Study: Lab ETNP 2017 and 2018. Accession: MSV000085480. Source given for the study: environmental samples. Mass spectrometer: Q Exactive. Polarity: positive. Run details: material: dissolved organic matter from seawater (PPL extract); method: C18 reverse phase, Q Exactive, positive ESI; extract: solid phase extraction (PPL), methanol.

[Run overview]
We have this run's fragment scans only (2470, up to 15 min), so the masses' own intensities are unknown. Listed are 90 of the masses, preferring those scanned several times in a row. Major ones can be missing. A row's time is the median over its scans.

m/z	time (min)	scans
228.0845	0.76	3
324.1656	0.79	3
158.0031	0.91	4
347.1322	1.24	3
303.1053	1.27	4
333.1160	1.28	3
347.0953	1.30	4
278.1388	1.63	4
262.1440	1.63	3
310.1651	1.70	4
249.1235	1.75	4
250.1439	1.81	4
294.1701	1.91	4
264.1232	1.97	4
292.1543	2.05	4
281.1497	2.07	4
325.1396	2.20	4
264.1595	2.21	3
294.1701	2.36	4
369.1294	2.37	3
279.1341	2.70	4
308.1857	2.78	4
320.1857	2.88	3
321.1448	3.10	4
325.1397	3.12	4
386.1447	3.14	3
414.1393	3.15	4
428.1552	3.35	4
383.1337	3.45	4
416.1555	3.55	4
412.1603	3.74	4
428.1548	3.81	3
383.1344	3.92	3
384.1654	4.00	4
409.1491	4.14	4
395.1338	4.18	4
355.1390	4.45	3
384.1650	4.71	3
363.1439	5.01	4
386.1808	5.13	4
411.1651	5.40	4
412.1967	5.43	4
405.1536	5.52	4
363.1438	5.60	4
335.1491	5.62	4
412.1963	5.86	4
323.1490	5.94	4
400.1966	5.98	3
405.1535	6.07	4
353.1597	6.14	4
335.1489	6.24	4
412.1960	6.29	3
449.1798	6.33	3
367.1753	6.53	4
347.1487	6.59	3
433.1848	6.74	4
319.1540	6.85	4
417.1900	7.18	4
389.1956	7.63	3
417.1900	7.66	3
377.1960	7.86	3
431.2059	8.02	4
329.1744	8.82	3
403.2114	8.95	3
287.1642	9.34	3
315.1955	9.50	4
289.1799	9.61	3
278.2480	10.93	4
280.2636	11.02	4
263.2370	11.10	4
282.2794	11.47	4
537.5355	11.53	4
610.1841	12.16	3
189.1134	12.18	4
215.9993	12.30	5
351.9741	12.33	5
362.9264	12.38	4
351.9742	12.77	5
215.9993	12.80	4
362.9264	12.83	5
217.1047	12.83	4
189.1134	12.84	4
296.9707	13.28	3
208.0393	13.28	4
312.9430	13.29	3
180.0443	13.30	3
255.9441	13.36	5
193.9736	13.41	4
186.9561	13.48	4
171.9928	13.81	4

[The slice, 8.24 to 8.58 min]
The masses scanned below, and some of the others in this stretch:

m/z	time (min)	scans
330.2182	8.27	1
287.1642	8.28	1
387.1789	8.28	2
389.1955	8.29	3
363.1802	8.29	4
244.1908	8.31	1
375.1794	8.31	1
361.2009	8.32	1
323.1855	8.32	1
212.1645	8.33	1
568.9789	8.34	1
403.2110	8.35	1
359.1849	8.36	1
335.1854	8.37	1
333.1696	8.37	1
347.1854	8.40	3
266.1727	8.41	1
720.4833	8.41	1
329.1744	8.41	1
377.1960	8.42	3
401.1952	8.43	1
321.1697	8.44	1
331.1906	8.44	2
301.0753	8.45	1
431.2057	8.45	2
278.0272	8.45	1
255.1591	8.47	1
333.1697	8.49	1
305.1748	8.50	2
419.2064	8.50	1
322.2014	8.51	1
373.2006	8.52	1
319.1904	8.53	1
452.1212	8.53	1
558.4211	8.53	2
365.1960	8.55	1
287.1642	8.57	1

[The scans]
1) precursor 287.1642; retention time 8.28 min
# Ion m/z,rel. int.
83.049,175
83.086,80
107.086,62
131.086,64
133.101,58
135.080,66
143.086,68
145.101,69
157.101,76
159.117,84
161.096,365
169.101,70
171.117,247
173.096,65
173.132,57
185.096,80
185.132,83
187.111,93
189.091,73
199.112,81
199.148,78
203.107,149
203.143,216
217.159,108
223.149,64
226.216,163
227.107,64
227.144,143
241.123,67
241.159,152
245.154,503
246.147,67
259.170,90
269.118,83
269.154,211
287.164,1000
The ion is C18H23O3+. Confidence 0.99.
Assigned peaks:
- 287.164 C18H23O3+ precursor
- 269.154 C18H21O2+ (H2O lost)
- 259.170 C17H23O2+ (CO lost)
- 245.154 C16H21O2+ (C2H2O lost)
- 241.159 C17H21O+ (CH2O2 lost)
- 241.123 C16H17O2+ (C2H6O lost)
- 227.107 C15H15O2+ (C3H8O lost)
- 223.149 C17H19+ (CH2O2 + H2O lost)
- 217.159 C15H21O+ (C3H2O2 lost)
- 203.143 C14H19O+ (C4H4O2 lost)
- 203.107 C13H15O2+ (C5H8O lost)
- 199.148 C15H19+ (C3H4O3 lost)
- 199.112 C14H15O+ (C4H8O2 lost)
- 189.091 C12H13O2+ (C6H10O lost)
- 187.111 C13H15O+ (C5H8O2 lost)
- 185.132 C14H17+ (C4H6O3 lost)
- 185.096 C13H13O+ (C5H10O2 lost)
- 173.132 C13H17+ (C5H6O3 lost)
- 173.096 C12H13O+ (C6H10O2 lost)
- 171.117 C13H15+ (C5H8O3 lost)
- 169.101 C13H13+ (C5H10O3 lost)
- 161.096 C11H13O+ (C7H10O2 lost)
- 159.117 C12H15+ (C6H8O3 lost)
- 157.101 C12H13+ (C6H10O3 lost)
- 145.101 C11H13+ (C7H10O3 lost)
- 143.086 C11H11+ (C7H12O3 lost)
- 135.080 C9H11O+ (C9H12O2 lost)
- 133.101 C10H13+ (C8H10O3 lost)
- 131.086 C10H11+ (C8H12O3 lost)
- 107.086 C8H11+ (C10H12O3 lost)
- 83.086 C6H11+
- 83.049 C5H7O+

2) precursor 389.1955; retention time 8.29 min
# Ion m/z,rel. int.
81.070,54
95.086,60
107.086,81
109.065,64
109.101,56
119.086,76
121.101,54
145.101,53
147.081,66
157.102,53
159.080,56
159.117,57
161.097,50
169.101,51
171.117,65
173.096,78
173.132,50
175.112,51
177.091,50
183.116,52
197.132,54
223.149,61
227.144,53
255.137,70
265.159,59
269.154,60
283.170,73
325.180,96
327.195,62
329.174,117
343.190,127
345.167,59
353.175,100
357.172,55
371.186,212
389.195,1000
The ion is C22H29O6+. Confidence 1.00.
Assigned peaks:
- 389.195 C22H29O6+ precursor
- 371.186 C22H27O5+ (H2O lost)
- 353.175 C22H25O4+ (2 H2O lost)
- 343.190 C21H27O4+ (CH2O2 lost)
- 329.174 C20H25O4+ (C2H4O2 lost)
- 327.195 C21H27O3+ (CH2O3 lost)
- 325.180 C21H25O3+ (CH2O2 + H2O lost)
- 283.170 C19H23O2+ (C3H6O4 lost)
- 269.154 C18H21O2+ (C4H8O4 lost)
- 265.159 C19H21O+ (C3H8O5 lost)
- 255.137 C17H19O2+ (C5H10O4 lost)
- 227.144 C16H19O+ (C6H10O5 lost)
- 223.149 C17H19+ (C5H10O6 lost)
- 197.132 C15H17+ (C7H12O6 lost)
- 183.116 C14H15+
- 177.091 C11H13O2+
- 175.112 C12H15O+
- 173.132 C13H17+
- 173.096 C12H13O+
- 171.117 C13H15+
- 169.101 C13H13+
- 161.097 C11H13O+
- 159.117 C12H15+
- 159.080 C11H11O+
- 157.102 C12H13+
- 147.081 C10H11O+
- 145.101 C11H13+
- 121.101 C9H13+
- 119.086 C9H11+
- 109.101 C8H13+
- 109.065 C7H9O+
- 107.086 C8H11+
- 95.086 C7H11+
- 81.070 C6H9+

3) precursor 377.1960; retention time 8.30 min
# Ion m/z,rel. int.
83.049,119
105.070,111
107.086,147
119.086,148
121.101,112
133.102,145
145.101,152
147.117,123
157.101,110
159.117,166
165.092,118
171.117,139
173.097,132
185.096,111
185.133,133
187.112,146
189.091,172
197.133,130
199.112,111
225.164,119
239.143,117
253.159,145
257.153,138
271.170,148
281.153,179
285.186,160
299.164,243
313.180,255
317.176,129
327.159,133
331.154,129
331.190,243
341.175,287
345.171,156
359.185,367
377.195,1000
C21H29O6+; most likely C21H28O6 as [M+H]+. No structure assigned. Confidence 0.84. Likely class: Prenol lipids.
Assigned peaks:
- 377.195 C21H29O6+ precursor
- 359.185 C21H27O5+ (H2O lost)
- 345.171 C20H25O5+ (CH4O lost)
- 341.175 C21H25O4+ (2 H2O lost)
- 331.190 C20H27O4+ (CH2O2 lost)
- 331.154 C19H23O5+ (C2H6O lost)
- 327.159 C20H23O4+
- 317.176 C19H25O4+ (C2H4O2 lost)
- 313.180 C20H25O3+ (CH2O2 + H2O lost)
- 299.164 C19H23O3+ (C2H6O3 lost)
- 285.186 C19H25O2+ (C2H4O4 lost)
- 281.153 C19H21O2+
- 271.170 C18H23O2+ (C3H6O4 lost)
- 257.153 C17H21O2+ (C4H8O4 lost)
- 253.159 C18H21O+ (C3H8O5 lost)
- 239.143 C17H19O+ (C4H10O5 lost)
- 225.164 C17H21+ (C4H8O6 lost)
- 199.112 C14H15O+ (C7H14O5 lost)
- 197.133 C15H17+ (C6H12O6 lost)
- 189.091 C12H13O2+ (C9H16O4 lost)
- 187.112 C13H15O+ (C8H14O5 lost)
- 185.133 C14H17+ (C7H12O6 lost)
- 185.096 C13H13O+ (C8H16O5 lost)
- 173.097 C12H13O+
- 171.117 C13H15+
- 165.092 C10H13O2+
- 159.117 C12H15+
- 157.101 C12H13+
- 147.117 C11H15+
- 145.101 C11H13+
- 133.102 C10H13+
- 121.101 C9H13+
- 119.086 C9H11+
- 107.086 C8H11+
- 105.070 C8H9+
- 83.049 C5H7O+

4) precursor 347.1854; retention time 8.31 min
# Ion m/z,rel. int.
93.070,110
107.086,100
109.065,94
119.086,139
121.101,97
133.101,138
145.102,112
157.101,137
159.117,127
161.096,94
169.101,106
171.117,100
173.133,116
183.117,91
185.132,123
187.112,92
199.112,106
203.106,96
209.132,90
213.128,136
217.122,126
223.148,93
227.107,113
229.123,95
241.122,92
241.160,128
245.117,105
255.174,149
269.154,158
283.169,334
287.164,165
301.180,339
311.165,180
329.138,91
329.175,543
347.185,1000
The ion is C20H27O5+. Confidence 0.99.
Assigned peaks:
- 347.185 C20H27O5+ precursor
- 329.175 C20H25O4+ (H2O lost)
- 311.165 C20H23O3+ (2 H2O lost)
- 301.180 C19H25O3+ (CH2O2 lost)
- 287.164 C18H23O3+ (C2H4O2 lost)
- 283.169 C19H23O2+ (CH2O2 + H2O lost)
- 269.154 C18H21O2+ (C2H6O3 lost)
- 255.174 C18H23O+ (C2H4O4 lost)
- 245.117 C15H17O3+ (C5H10O2 lost)
- 241.160 C17H21O+ (C3H6O4 lost)
- 241.122 C16H17O2+ (C4H10O3 lost)
- 229.123 C15H17O2+ (C5H10O3 lost)
- 227.107 C15H15O2+ (C5H12O3 lost)
- 223.148 C17H19+ (C3H8O5 lost)
- 217.122 C14H17O2+ (C6H10O3 lost)
- 213.128 C15H17O+ (C5H10O4 lost)
- 209.132 C16H17+ (C4H10O5 lost)
- 203.106 C13H15O2+ (C7H12O3 lost)
- 199.112 C14H15O+ (C6H12O4 lost)
- 187.112 C13H15O+ (C7H12O4 lost)
- 185.132 C14H17+ (C6H10O5 lost)
- 183.117 C14H15+ (C6H12O5 lost)
- 173.133 C13H17+ (C7H10O5 lost)
- 171.117 C13H15+ (C7H12O5 lost)
- 169.101 C13H13+ (C7H14O5 lost)
- 161.096 C11H13O+ (C9H14O4 lost)
- 159.117 C12H15+ (C8H12O5 lost)
- 157.101 C12H13+ (C8H14O5 lost)
- 145.102 C11H13+
- 133.101 C10H13+
- 121.101 C9H13+
- 119.086 C9H11+
- 109.065 C7H9O+
- 107.086 C8H11+
- 93.070 C7H9+

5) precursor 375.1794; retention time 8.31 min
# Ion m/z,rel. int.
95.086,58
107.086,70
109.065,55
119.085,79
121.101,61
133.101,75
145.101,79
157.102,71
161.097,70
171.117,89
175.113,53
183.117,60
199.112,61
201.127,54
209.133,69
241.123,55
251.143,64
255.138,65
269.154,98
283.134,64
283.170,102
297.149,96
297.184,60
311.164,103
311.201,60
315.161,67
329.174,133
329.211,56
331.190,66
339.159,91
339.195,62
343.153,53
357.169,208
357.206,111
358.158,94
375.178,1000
The ion is C21H27O6+. Confidence 1.00.
Assigned peaks:
- 375.178 C21H27O6+ precursor
- 357.169 C21H25O5+ (H2O lost)
- 339.159 C21H23O4+ (2 H2O lost)
- 331.190 C20H27O4+ (CO2 lost)
- 329.174 C20H25O4+ (CH2O2 lost)
- 311.164 C20H23O3+ (CH2O2 + H2O lost)
- 297.149 C19H21O3+ (C2H6O3 lost)
- 283.170 C19H23O2+ (C2H4O4 lost)
- 269.154 C18H21O2+ (C3H6O4 lost)
- 255.138 C17H19O2+ (C4H8O4 lost)
- 251.143 C18H19O+ (C3H8O5 lost)
- 241.123 C16H17O2+ (C5H10O4 lost)
- 209.133 C16H17+ (C5H10O6 lost)
- 201.127 C14H17O+ (C7H10O5 lost)
- 199.112 C14H15O+ (C7H12O5 lost)
- 183.117 C14H15+ (C7H12O6 lost)
- 175.113 C12H15O+
- 171.117 C13H15+
- 161.097 C11H13O+
- 157.102 C12H13+
- 145.101 C11H13+
- 133.101 C10H13+
- 121.101 C9H13+
- 119.085 C9H11+
- 109.065 C7H9O+
- 107.086 C8H11+
- 95.086 C7H11+

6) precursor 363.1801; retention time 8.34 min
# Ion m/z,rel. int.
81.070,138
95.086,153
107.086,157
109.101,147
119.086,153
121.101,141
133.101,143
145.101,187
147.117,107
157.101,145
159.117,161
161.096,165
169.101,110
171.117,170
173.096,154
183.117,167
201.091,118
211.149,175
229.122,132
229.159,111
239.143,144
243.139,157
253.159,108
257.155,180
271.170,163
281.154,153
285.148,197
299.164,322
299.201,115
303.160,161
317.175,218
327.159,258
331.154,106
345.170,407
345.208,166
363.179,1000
C20H27O6+; most likely C20H26O6 as [M+H]+. No structure assigned. Confidence 0.91.
Assigned peaks:
- 363.179 C20H27O6+ precursor
- 345.170 C20H25O5+ (H2O lost)
- 331.154 C19H23O5+ (CH4O lost)
- 327.159 C20H23O4+ (2 H2O lost)
- 317.175 C19H25O4+ (CH2O2 lost)
- 303.160 C18H23O4+ (C2H4O2 lost)
- 299.164 C19H23O3+ (CH2O2 + H2O lost)
- 285.148 C18H21O3+ (C2H6O3 lost)
- 281.154 C19H21O2+
- 271.170 C18H23O2+ (C2H4O4 lost)
- 257.155 C17H21O2+ (C3H6O4 lost)
- 253.159 C18H21O+ (C2H6O5 lost)
- 243.139 C16H19O2+ (C4H8O4 lost)
- 239.143 C17H19O+ (C3H8O5 lost)
- 229.159 C16H21O+ (C4H6O5 lost)
- 229.122 C15H17O2+ (C5H10O4 lost)
- 211.149 C16H19+ (C4H8O6 lost)
- 201.091 C13H13O2+ (C7H14O4 lost)
- 183.117 C14H15+ (C6H12O6 lost)
- 173.096 C12H13O+ (C8H14O5 lost)
- 171.117 C13H15+ (C7H12O6 lost)
- 169.101 C13H13+ (C7H14O6 lost)
- 161.096 C11H13O+
- 159.117 C12H15+
- 157.101 C12H13+
- 147.117 C11H15+
- 145.101 C11H13+
- 133.101 C10H13+
- 121.101 C9H13+
- 119.086 C9H11+
- 109.101 C8H13+
- 107.086 C8H11+
- 95.086 C7H11+
- 81.070 C6H9+

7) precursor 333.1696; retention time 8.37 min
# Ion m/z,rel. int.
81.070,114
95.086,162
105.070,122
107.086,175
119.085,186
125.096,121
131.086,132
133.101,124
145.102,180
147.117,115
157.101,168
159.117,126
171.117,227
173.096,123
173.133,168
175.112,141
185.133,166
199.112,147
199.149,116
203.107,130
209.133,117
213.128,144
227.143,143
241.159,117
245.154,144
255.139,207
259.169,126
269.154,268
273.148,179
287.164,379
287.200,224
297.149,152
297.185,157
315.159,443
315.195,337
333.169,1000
The ion is C19H25O5+. Confidence 1.00.
Assigned peaks:
- 333.169 C19H25O5+ precursor
- 315.159 C19H23O4+ (H2O lost)
- 297.149 C19H21O3+ (2 H2O lost)
- 287.164 C18H23O3+ (CH2O2 lost)
- 273.148 C17H21O3+ (C2H4O2 lost)
- 269.154 C18H21O2+ (CH2O2 + H2O lost)
- 259.169 C17H23O2+ (C2H2O3 lost)
- 255.139 C17H19O2+ (C2H6O3 lost)
- 245.154 C16H21O2+ (C3H4O3 lost)
- 241.159 C17H21O+ (C2H4O4 lost)
- 227.143 C16H19O+ (C3H6O4 lost)
- 213.128 C15H17O+ (C4H8O4 lost)
- 209.133 C16H17+ (C3H8O5 lost)
- 203.107 C13H15O2+ (C6H10O3 lost)
- 199.149 C15H19+ (C4H6O5 lost)
- 199.112 C14H15O+ (C5H10O4 lost)
- 185.133 C14H17+ (C5H8O5 lost)
- 175.112 C12H15O+ (C7H10O4 lost)
- 173.133 C13H17+ (C6H8O5 lost)
- 173.096 C12H13O+ (C7H12O4 lost)
- 171.117 C13H15+ (C6H10O5 lost)
- 159.117 C12H15+ (C7H10O5 lost)
- 157.101 C12H13+ (C7H12O5 lost)
- 147.117 C11H15+ (C8H10O5 lost)
- 145.102 C11H13+ (C8H12O5 lost)
- 133.101 C10H13+
- 131.086 C10H11+
- 125.096 C8H13O+
- 119.085 C9H11+
- 107.086 C8H11+
- 105.070 C8H9+
- 95.086 C7H11+
- 81.070 C6H9+

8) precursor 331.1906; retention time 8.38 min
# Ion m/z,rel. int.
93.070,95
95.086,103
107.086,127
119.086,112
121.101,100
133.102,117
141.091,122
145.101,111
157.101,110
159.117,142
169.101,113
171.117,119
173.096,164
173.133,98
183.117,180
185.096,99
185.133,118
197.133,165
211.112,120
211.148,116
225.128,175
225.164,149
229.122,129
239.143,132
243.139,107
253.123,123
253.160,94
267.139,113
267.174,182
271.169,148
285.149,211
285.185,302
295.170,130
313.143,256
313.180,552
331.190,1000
The ion is C20H27O4+. Confidence 1.00.
Assigned peaks:
- 331.190 C20H27O4+ precursor
- 313.180 C20H25O3+ (H2O lost)
- 295.170 C20H23O2+ (2 H2O lost)
- 285.185 C19H25O2+ (CH2O2 lost)
- 285.149 C18H21O3+ (C2H6O lost)
- 271.169 C18H23O2+ (C2H4O2 lost)
- 267.174 C19H23O+ (CH2O2 + H2O lost)
- 253.160 C18H21O+ (C2H6O3 lost)
- 253.123 C17H17O2+
- 243.139 C16H19O2+ (C4H8O2 lost)
- 239.143 C17H19O+ (C3H8O3 lost)
- 229.122 C15H17O2+ (C5H10O2 lost)
- 225.164 C17H21+ (C3H6O4 lost)
- 225.128 C16H17O+ (C4H10O3 lost)
- 211.148 C16H19+ (C4H8O4 lost)
- 211.112 C15H15O+ (C5H12O3 lost)
- 197.133 C15H17+ (C5H10O4 lost)
- 185.133 C14H17+ (C6H10O4 lost)
- 185.096 C13H13O+ (C7H14O3 lost)
- 183.117 C14H15+ (C6H12O4 lost)
- 173.133 C13H17+ (C7H10O4 lost)
- 173.096 C12H13O+ (C8H14O3 lost)
- 171.117 C13H15+ (C7H12O4 lost)
- 169.101 C13H13+ (C7H14O4 lost)
- 159.117 C12H15+ (C8H12O4 lost)
- 157.101 C12H13+ (C8H14O4 lost)
- 145.101 C11H13+ (C9H14O4 lost)
- 141.091 C8H13O2+ (C12H14O2 lost)
- 133.102 C10H13+ (C10H14O4 lost)
- 121.101 C9H13+
- 119.086 C9H11+
- 107.086 C8H11+
- 95.086 C7H11+
- 93.070 C7H9+

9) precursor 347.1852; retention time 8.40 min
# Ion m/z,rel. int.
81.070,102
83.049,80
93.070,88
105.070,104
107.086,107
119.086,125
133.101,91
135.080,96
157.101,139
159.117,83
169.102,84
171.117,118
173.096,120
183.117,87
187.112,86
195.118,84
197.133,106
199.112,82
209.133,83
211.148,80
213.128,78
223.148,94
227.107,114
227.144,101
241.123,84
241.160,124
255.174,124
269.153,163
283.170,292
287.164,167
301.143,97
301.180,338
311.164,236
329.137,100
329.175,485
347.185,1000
The ion is C20H27O5+. Confidence 1.00.
Assigned peaks:
- 347.185 C20H27O5+ precursor
- 329.175 C20H25O4+ (H2O lost)
- 311.164 C20H23O3+ (2 H2O lost)
- 301.180 C19H25O3+ (CH2O2 lost)
- 301.143 C18H21O4+ (C2H6O lost)
- 287.164 C18H23O3+ (C2H4O2 lost)
- 283.170 C19H23O2+ (CH2O2 + H2O lost)
- 269.153 C18H21O2+ (C2H6O3 lost)
- 255.174 C18H23O+ (C2H4O4 lost)
- 241.160 C17H21O+ (C3H6O4 lost)
- 241.123 C16H17O2+ (C4H10O3 lost)
- 227.144 C16H19O+ (C4H8O4 lost)
- 227.107 C15H15O2+ (C5H12O3 lost)
- 223.148 C17H19+ (C3H8O5 lost)
- 213.128 C15H17O+ (C5H10O4 lost)
- 211.148 C16H19+ (C4H8O5 lost)
- 209.133 C16H17+ (C4H10O5 lost)
- 199.112 C14H15O+ (C6H12O4 lost)
- 197.133 C15H17+ (C5H10O5 lost)
- 195.118 C15H15+ (C5H12O5 lost)
- 187.112 C13H15O+ (C7H12O4 lost)
- 183.117 C14H15+ (C6H12O5 lost)
- 173.096 C12H13O+ (C8H14O4 lost)
- 171.117 C13H15+ (C7H12O5 lost)
- 169.102 C13H13+ (C7H14O5 lost)
- 159.117 C12H15+ (C8H12O5 lost)
- 157.101 C12H13+ (C8H14O5 lost)
- 135.080 C9H11O+
- 133.101 C10H13+
- 119.086 C9H11+
- 107.086 C8H11+
- 105.070 C8H9+
- 93.070 C7H9+
- 83.049 C5H7O+
- 81.070 C6H9+

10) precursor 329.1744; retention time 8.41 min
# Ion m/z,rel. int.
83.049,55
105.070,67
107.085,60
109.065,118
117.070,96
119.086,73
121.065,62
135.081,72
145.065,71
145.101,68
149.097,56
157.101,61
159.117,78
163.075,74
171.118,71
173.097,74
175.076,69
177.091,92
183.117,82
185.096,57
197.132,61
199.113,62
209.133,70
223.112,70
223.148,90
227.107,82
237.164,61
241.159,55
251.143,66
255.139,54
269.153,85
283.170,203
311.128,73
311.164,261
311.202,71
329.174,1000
The ion is C20H25O4+. Confidence 1.00.
Assigned peaks:
- 329.174 C20H25O4+ precursor
- 311.164 C20H23O3+ (H2O lost)
- 283.170 C19H23O2+ (CH2O2 lost)
- 255.139 C17H19O2+ (C3H6O2 lost)
- 251.143 C18H19O+ (C2H6O3 lost)
- 241.159 C17H21O+ (C3H4O3 lost)
- 237.164 C18H21+ (C2H4O4 lost)
- 227.107 C15H15O2+ (C5H10O2 lost)
- 223.148 C17H19+ (C3H6O4 lost)
- 223.112 C16H15O+ (C4H10O3 lost)
- 209.133 C16H17+ (C4H8O4 lost)
- 199.113 C14H15O+ (C6H10O3 lost)
- 197.132 C15H17+ (C5H8O4 lost)
- 185.096 C13H13O+ (C7H12O3 lost)
- 183.117 C14H15+ (C6H10O4 lost)
- 177.091 C11H13O2+ (C9H12O2 lost)
- 175.076 C11H11O2+ (C9H14O2 lost)
- 173.097 C12H13O+ (C8H12O3 lost)
- 171.118 C13H15+ (C7H10O4 lost)
- 163.075 C10H11O2+ (C10H14O2 lost)
- 159.117 C12H15+ (C8H10O4 lost)
- 157.101 C12H13+ (C8H12O4 lost)
- 149.097 C10H13O+ (C10H12O3 lost)
- 145.101 C11H13+ (C9H12O4 lost)
- 145.065 C10H9O+ (C10H16O3 lost)
- 135.081 C9H11O+ (C11H14O3 lost)
- 121.065 C8H9O+
- 119.086 C9H11+
- 117.070 C9H9+
- 109.065 C7H9O+
- 107.085 C8H11+
- 105.070 C8H9+
- 83.049 C5H7O+

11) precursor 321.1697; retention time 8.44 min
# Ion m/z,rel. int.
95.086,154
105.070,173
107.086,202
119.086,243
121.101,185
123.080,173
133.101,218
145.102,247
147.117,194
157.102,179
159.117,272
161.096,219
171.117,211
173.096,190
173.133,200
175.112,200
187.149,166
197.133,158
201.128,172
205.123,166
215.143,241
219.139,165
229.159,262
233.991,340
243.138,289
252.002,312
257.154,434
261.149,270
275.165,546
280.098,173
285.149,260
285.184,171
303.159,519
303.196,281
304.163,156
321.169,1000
C18H25O5+; most likely C18H24O5 as [M+H]+. No structure assigned. Confidence 0.86.
Assigned peaks:
- 321.169 C18H25O5+ precursor
- 303.159 C18H23O4+ (H2O lost)
- 285.149 C18H21O3+ (2 H2O lost)
- 275.165 C17H23O3+ (CH2O2 lost)
- 261.149 C16H21O3+ (C2H4O2 lost)
- 257.154 C17H21O2+ (CH2O2 + H2O lost)
- 243.138 C16H19O2+ (C2H6O3 lost)
- 229.159 C16H21O+ (C2H4O4 lost)
- 219.139 C14H19O2+ (C4H6O3 lost)
- 215.143 C15H19O+ (C3H6O4 lost)
- 205.123 C13H17O2+ (C5H8O3 lost)
- 201.128 C14H17O+ (C4H8O4 lost)
- 197.133 C15H17+ (C3H8O5 lost)
- 187.149 C14H19+ (C4H6O5 lost)
- 175.112 C12H15O+ (C6H10O4 lost)
- 173.133 C13H17+ (C5H8O5 lost)
- 173.096 C12H13O+ (C6H12O4 lost)
- 171.117 C13H15+ (C5H10O5 lost)
- 161.096 C11H13O+ (C7H12O4 lost)
- 159.117 C12H15+ (C6H10O5 lost)
- 157.102 C12H13+ (C6H12O5 lost)
- 147.117 C11H15+ (C7H10O5 lost)
- 145.102 C11H13+ (C7H12O5 lost)
- 133.101 C10H13+ (C8H12O5 lost)
- 123.080 C8H11O+ (C10H14O4 lost)
- 121.101 C9H13+
- 119.086 C9H11+
- 107.086 C8H11+
- 105.070 C8H9+
- 95.086 C7H11+

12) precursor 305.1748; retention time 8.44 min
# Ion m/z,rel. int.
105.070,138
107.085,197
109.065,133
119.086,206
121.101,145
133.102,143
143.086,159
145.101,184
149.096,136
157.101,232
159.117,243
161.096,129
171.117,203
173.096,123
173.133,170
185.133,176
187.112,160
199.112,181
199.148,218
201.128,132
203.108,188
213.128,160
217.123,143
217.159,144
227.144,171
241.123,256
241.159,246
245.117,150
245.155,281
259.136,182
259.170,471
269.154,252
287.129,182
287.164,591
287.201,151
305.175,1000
The ion is C18H25O4+. Confidence 1.00.
Assigned peaks:
- 305.175 C18H25O4+ precursor
- 287.164 C18H23O3+ (H2O lost)
- 269.154 C18H21O2+ (2 H2O lost)
- 259.170 C17H23O2+ (CH2O2 lost)
- 245.155 C16H21O2+ (C2H4O2 lost)
- 245.117 C15H17O3+ (C3H8O lost)
- 241.159 C17H21O+ (CH2O2 + H2O lost)
- 241.123 C16H17O2+
- 227.144 C16H19O+ (C2H6O3 lost)
- 217.159 C15H21O+ (C3H4O3 lost)
- 217.123 C14H17O2+ (C4H8O2 lost)
- 213.128 C15H17O+ (C3H8O3 lost)
- 203.108 C13H15O2+ (C5H10O2 lost)
- 201.128 C14H17O+ (C4H8O3 lost)
- 199.148 C15H19+ (C3H6O4 lost)
- 199.112 C14H15O+ (C4H10O3 lost)
- 187.112 C13H15O+ (C5H10O3 lost)
- 185.133 C14H17+ (C4H8O4 lost)
- 173.133 C13H17+ (C5H8O4 lost)
- 173.096 C12H13O+ (C6H12O3 lost)
- 171.117 C13H15+ (C5H10O4 lost)
- 161.096 C11H13O+ (C7H12O3 lost)
- 159.117 C12H15+ (C6H10O4 lost)
- 157.101 C12H13+ (C6H12O4 lost)
- 149.096 C10H13O+ (C8H12O3 lost)
- 145.101 C11H13+ (C7H12O4 lost)
- 143.086 C11H11+ (C7H14O4 lost)
- 133.102 C10H13+ (C8H12O4 lost)
- 121.101 C9H13+ (C9H12O4 lost)
- 119.086 C9H11+ (C9H14O4 lost)
- 109.065 C7H9O+ (C11H16O3 lost)
- 107.085 C8H11+ (C10H14O4 lost)
- 105.070 C8H9+

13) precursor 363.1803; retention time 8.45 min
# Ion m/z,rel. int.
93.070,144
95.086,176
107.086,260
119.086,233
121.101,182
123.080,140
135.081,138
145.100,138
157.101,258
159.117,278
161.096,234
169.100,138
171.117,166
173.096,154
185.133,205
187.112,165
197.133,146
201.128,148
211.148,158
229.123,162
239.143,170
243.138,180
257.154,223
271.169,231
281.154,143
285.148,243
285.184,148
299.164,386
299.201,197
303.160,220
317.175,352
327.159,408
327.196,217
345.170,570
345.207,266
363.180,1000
C20H27O6+; most likely C20H26O6 as [M+H]+. No structure assigned. Confidence 0.92.
Assigned peaks:
- 363.180 C20H27O6+ precursor
- 345.170 C20H25O5+ (H2O lost)
- 327.159 C20H23O4+ (2 H2O lost)
- 317.175 C19H25O4+ (CH2O2 lost)
- 303.160 C18H23O4+ (C2H4O2 lost)
- 299.164 C19H23O3+ (CH2O2 + H2O lost)
- 285.184 C19H25O2+ (CH2O4 lost)
- 285.148 C18H21O3+ (C2H6O3 lost)
- 281.154 C19H21O2+
- 271.169 C18H23O2+ (C2H4O4 lost)
- 257.154 C17H21O2+ (C3H6O4 lost)
- 243.138 C16H19O2+ (C4H8O4 lost)
- 239.143 C17H19O+ (C3H8O5 lost)
- 229.123 C15H17O2+ (C5H10O4 lost)
- 211.148 C16H19+ (C4H8O6 lost)
- 201.128 C14H17O+ (C6H10O5 lost)
- 197.133 C15H17+ (C5H10O6 lost)
- 187.112 C13H15O+ (C7H12O5 lost)
- 185.133 C14H17+ (C6H10O6 lost)
- 173.096 C12H13O+ (C8H14O5 lost)
- 171.117 C13H15+ (C7H12O6 lost)
- 161.096 C11H13O+
- 159.117 C12H15+
- 157.101 C12H13+
- 145.100 C11H13+
- 135.081 C9H11O+
- 123.080 C8H11O+
- 121.101 C9H13+
- 119.086 C9H11+
- 107.086 C8H11+
- 95.086 C7H11+
- 93.070 C7H9+

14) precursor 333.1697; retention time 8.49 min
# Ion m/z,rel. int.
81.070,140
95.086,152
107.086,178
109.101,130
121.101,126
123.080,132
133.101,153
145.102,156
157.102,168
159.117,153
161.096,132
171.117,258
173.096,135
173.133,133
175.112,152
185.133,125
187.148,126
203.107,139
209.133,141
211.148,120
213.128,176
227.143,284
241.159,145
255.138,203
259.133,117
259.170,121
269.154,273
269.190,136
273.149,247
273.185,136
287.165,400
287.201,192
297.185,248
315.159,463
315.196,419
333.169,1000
The ion is C19H25O5+. Confidence 1.00.
Assigned peaks:
- 333.169 C19H25O5+ precursor
- 315.159 C19H23O4+ (H2O lost)
- 287.165 C18H23O3+ (CH2O2 lost)
- 273.149 C17H21O3+ (C2H4O2 lost)
- 269.154 C18H21O2+ (CH2O2 + H2O lost)
- 259.170 C17H23O2+ (C2H2O3 lost)
- 259.133 C16H19O3+ (C3H6O2 lost)
- 255.138 C17H19O2+ (C2H6O3 lost)
- 241.159 C17H21O+ (C2H4O4 lost)
- 227.143 C16H19O+ (C3H6O4 lost)
- 213.128 C15H17O+ (C4H8O4 lost)
- 211.148 C16H19+ (C3H6O5 lost)
- 209.133 C16H17+ (C3H8O5 lost)
- 203.107 C13H15O2+ (C6H10O3 lost)
- 187.148 C14H19+ (C5H6O5 lost)
- 185.133 C14H17+ (C5H8O5 lost)
- 175.112 C12H15O+ (C7H10O4 lost)
- 173.133 C13H17+ (C6H8O5 lost)
- 173.096 C12H13O+ (C7H12O4 lost)
- 171.117 C13H15+ (C6H10O5 lost)
- 161.096 C11H13O+ (C8H12O4 lost)
- 159.117 C12H15+ (C7H10O5 lost)
- 157.102 C12H13+ (C7H12O5 lost)
- 145.102 C11H13+ (C8H12O5 lost)
- 133.101 C10H13+
- 123.080 C8H11O+
- 121.101 C9H13+
- 109.101 C8H13+
- 107.086 C8H11+
- 95.086 C7H11+
- 81.070 C6H9+

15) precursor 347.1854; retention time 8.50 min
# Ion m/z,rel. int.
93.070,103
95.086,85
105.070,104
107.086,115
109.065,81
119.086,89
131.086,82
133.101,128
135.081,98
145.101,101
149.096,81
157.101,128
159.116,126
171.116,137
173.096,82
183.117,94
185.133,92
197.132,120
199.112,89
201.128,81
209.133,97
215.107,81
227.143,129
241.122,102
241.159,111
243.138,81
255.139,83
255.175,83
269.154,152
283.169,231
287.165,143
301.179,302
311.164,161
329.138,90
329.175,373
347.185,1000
The ion is C20H27O5+. Confidence 1.00.
Assigned peaks:
- 347.185 C20H27O5+ precursor
- 329.175 C20H25O4+ (H2O lost)
- 311.164 C20H23O3+ (2 H2O lost)
- 287.165 C18H23O3+ (C2H4O2 lost)
- 283.169 C19H23O2+ (CH2O2 + H2O lost)
- 269.154 C18H21O2+ (C2H6O3 lost)
- 255.175 C18H23O+ (C2H4O4 lost)
- 255.139 C17H19O2+ (C3H8O3 lost)
- 243.138 C16H19O2+ (C4H8O3 lost)
- 241.159 C17H21O+ (C3H6O4 lost)
- 241.122 C16H17O2+ (C4H10O3 lost)
- 227.143 C16H19O+ (C4H8O4 lost)
- 215.107 C14H15O2+ (C6H12O3 lost)
- 209.133 C16H17+ (C4H10O5 lost)
- 201.128 C14H17O+ (C6H10O4 lost)
- 199.112 C14H15O+ (C6H12O4 lost)
- 197.132 C15H17+ (C5H10O5 lost)
- 185.133 C14H17+ (C6H10O5 lost)
- 183.117 C14H15+ (C6H12O5 lost)
- 173.096 C12H13O+ (C8H14O4 lost)
- 171.116 C13H15+ (C7H12O5 lost)
- 159.116 C12H15+ (C8H12O5 lost)
- 157.101 C12H13+ (C8H14O5 lost)
- 149.096 C10H13O+ (C10H14O4 lost)
- 145.101 C11H13+
- 135.081 C9H11O+
- 133.101 C10H13+
- 131.086 C10H11+
- 119.086 C9H11+
- 109.065 C7H9O+
- 107.086 C8H11+
- 105.070 C8H9+
- 95.086 C7H11+
- 93.070 C7H9+

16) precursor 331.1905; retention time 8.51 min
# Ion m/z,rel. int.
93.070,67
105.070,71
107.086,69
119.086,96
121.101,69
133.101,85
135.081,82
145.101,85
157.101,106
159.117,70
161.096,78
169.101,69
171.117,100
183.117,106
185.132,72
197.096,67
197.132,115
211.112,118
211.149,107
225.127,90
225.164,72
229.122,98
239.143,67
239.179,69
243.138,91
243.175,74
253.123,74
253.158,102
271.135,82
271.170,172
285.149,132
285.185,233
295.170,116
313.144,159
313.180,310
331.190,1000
The ion is C20H27O4+. Confidence 1.00.
Assigned peaks:
- 331.190 C20H27O4+ precursor
- 313.180 C20H25O3+ (H2O lost)
- 295.170 C20H23O2+ (2 H2O lost)
- 285.185 C19H25O2+ (CH2O2 lost)
- 285.149 C18H21O3+ (C2H6O lost)
- 271.170 C18H23O2+ (C2H4O2 lost)
- 253.158 C18H21O+ (C2H6O3 lost)
- 253.123 C17H17O2+
- 243.175 C17H23O+ (C3H4O3 lost)
- 243.138 C16H19O2+ (C4H8O2 lost)
- 239.179 C18H23+ (C2H4O4 lost)
- 239.143 C17H19O+ (C3H8O3 lost)
- 229.122 C15H17O2+ (C5H10O2 lost)
- 225.164 C17H21+ (C3H6O4 lost)
- 225.127 C16H17O+ (C4H10O3 lost)
- 211.149 C16H19+ (C4H8O4 lost)
- 211.112 C15H15O+ (C5H12O3 lost)
- 197.132 C15H17+ (C5H10O4 lost)
- 197.096 C14H13O+ (C6H14O3 lost)
- 185.132 C14H17+ (C6H10O4 lost)
- 183.117 C14H15+ (C6H12O4 lost)
- 171.117 C13H15+ (C7H12O4 lost)
- 169.101 C13H13+ (C7H14O4 lost)
- 161.096 C11H13O+ (C9H14O3 lost)
- 159.117 C12H15+ (C8H12O4 lost)
- 157.101 C12H13+ (C8H14O4 lost)
- 145.101 C11H13+ (C9H14O4 lost)
- 135.081 C9H11O+ (C11H16O3 lost)
- 133.101 C10H13+ (C10H14O4 lost)
- 121.101 C9H13+
- 119.086 C9H11+
- 107.086 C8H11+
- 105.070 C8H9+
- 93.070 C7H9+

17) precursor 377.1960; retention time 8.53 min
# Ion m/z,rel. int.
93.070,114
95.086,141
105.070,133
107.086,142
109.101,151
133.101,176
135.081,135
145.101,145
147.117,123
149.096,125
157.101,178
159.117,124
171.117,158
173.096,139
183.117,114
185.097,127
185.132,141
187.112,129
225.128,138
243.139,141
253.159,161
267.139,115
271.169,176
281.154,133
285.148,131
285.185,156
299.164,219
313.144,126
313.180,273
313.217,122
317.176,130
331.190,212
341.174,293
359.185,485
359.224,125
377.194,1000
C21H29O6+; most likely C21H28O6 as [M+H]+. No structure assigned. Confidence 0.88. Likely class: Prenol lipids.
Assigned peaks:
- 377.194 C21H29O6+ precursor
- 359.185 C21H27O5+ (H2O lost)
- 341.174 C21H25O4+ (2 H2O lost)
- 331.190 C20H27O4+ (CH2O2 lost)
- 317.176 C19H25O4+ (C2H4O2 lost)
- 313.180 C20H25O3+ (CH2O2 + H2O lost)
- 313.144 C19H21O4+
- 299.164 C19H23O3+ (C2H6O3 lost)
- 285.185 C19H25O2+ (C2H4O4 lost)
- 285.148 C18H21O3+ (C3H8O3 lost)
- 281.154 C19H21O2+
- 271.169 C18H23O2+ (C3H6O4 lost)
- 267.139 C18H19O2+
- 253.159 C18H21O+ (C3H8O5 lost)
- 243.139 C16H19O2+ (C5H10O4 lost)
- 225.128 C16H17O+ (C5H12O5 lost)
- 187.112 C13H15O+ (C8H14O5 lost)
- 185.132 C14H17+ (C7H12O6 lost)
- 185.097 C13H13O+ (C8H16O5 lost)
- 183.117 C14H15+ (C7H14O6 lost)
- 173.096 C12H13O+
- 171.117 C13H15+
- 159.117 C12H15+
- 157.101 C12H13+
- 149.096 C10H13O+
- 147.117 C11H15+
- 145.101 C11H13+
- 135.081 C9H11O+
- 133.101 C10H13+
- 109.101 C8H13+
- 107.086 C8H11+
- 105.070 C8H9+
- 95.086 C7H11+
- 93.070 C7H9+

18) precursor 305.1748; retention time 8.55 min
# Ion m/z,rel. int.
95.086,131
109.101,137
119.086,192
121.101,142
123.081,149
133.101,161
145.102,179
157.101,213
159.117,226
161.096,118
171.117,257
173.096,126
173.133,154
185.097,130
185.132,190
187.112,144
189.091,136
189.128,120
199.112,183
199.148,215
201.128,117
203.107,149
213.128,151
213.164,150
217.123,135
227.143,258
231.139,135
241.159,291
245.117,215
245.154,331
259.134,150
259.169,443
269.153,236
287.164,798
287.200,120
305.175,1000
The ion is C18H25O4+. Confidence 1.00.
Assigned peaks:
- 305.175 C18H25O4+ precursor
- 287.164 C18H23O3+ (H2O lost)
- 269.153 C18H21O2+ (2 H2O lost)
- 259.169 C17H23O2+ (CH2O2 lost)
- 259.134 C16H19O3+ (C2H6O lost)
- 245.154 C16H21O2+ (C2H4O2 lost)
- 245.117 C15H17O3+ (C3H8O lost)
- 241.159 C17H21O+ (CH2O2 + H2O lost)
- 231.139 C15H19O2+ (C3H6O2 lost)
- 227.143 C16H19O+ (C2H6O3 lost)
- 217.123 C14H17O2+ (C4H8O2 lost)
- 213.164 C16H21+ (C2H4O4 lost)
- 213.128 C15H17O+ (C3H8O3 lost)
- 203.107 C13H15O2+ (C5H10O2 lost)
- 201.128 C14H17O+ (C4H8O3 lost)
- 199.148 C15H19+ (C3H6O4 lost)
- 199.112 C14H15O+ (C4H10O3 lost)
- 189.128 C13H17O+ (C5H8O3 lost)
- 189.091 C12H13O2+ (C6H12O2 lost)
- 187.112 C13H15O+ (C5H10O3 lost)
- 185.132 C14H17+ (C4H8O4 lost)
- 185.097 C13H13O+ (C5H12O3 lost)
- 173.133 C13H17+ (C5H8O4 lost)
- 173.096 C12H13O+ (C6H12O3 lost)
- 171.117 C13H15+ (C5H10O4 lost)
- 161.096 C11H13O+ (C7H12O3 lost)
- 159.117 C12H15+ (C6H10O4 lost)
- 157.101 C12H13+ (C6H12O4 lost)
- 145.102 C11H13+ (C7H12O4 lost)
- 133.101 C10H13+ (C8H12O4 lost)
- 123.081 C8H11O+ (C10H14O3 lost)
- 121.101 C9H13+ (C9H12O4 lost)
- 119.086 C9H11+ (C9H14O4 lost)
- 109.101 C8H13+ (C10H12O4 lost)
- 95.086 C7H11+

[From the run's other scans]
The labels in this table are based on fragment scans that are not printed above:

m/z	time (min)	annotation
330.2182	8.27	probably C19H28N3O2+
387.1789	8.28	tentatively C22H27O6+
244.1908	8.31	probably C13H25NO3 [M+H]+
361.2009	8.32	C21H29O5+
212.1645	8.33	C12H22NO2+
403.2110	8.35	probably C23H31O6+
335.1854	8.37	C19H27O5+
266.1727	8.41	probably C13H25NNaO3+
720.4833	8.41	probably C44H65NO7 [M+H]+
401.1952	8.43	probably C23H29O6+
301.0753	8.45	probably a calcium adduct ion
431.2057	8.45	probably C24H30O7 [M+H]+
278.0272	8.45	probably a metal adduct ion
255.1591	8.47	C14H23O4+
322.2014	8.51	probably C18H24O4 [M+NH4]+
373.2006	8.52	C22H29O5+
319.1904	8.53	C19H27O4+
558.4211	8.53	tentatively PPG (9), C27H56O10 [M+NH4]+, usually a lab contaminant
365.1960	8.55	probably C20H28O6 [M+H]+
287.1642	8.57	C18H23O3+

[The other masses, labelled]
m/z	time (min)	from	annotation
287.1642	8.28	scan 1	C18H23O3+
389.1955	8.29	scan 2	C22H29O6+
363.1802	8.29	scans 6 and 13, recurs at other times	probably C20H26O6 [M+H]+ (perhaps background, or a peak's tail)
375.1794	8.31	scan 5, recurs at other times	C21H27O6+ (perhaps background, or a peak's tail)
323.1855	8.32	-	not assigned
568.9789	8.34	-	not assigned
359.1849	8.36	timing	probably [M+H-H2O]+ of the molecule that gives 377.1960 (C21H28O6)
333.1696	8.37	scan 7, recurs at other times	C19H25O5+ (perhaps background, or a peak's tail)
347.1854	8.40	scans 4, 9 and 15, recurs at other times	C20H27O5+ (perhaps background, or a peak's tail)
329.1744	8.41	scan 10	C20H25O4+
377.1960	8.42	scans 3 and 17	probably C21H28O6 [M+H]+
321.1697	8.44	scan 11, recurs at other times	probably C18H24O5 [M+H]+ (perhaps background, or a peak's tail)
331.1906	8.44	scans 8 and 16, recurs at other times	C20H27O4+ (perhaps background, or a peak's tail)
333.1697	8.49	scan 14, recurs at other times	C19H25O5+ (perhaps background, or a peak's tail)
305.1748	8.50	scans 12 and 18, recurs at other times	C18H25O4+ (perhaps background, or a peak's tail)
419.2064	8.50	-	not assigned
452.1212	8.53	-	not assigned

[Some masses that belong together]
- At 8.42 min, 2 masses probably come from one molecule, C21H28O6: 377.1960 [M+H]+ and 359.1849 [M+H-H2O]+.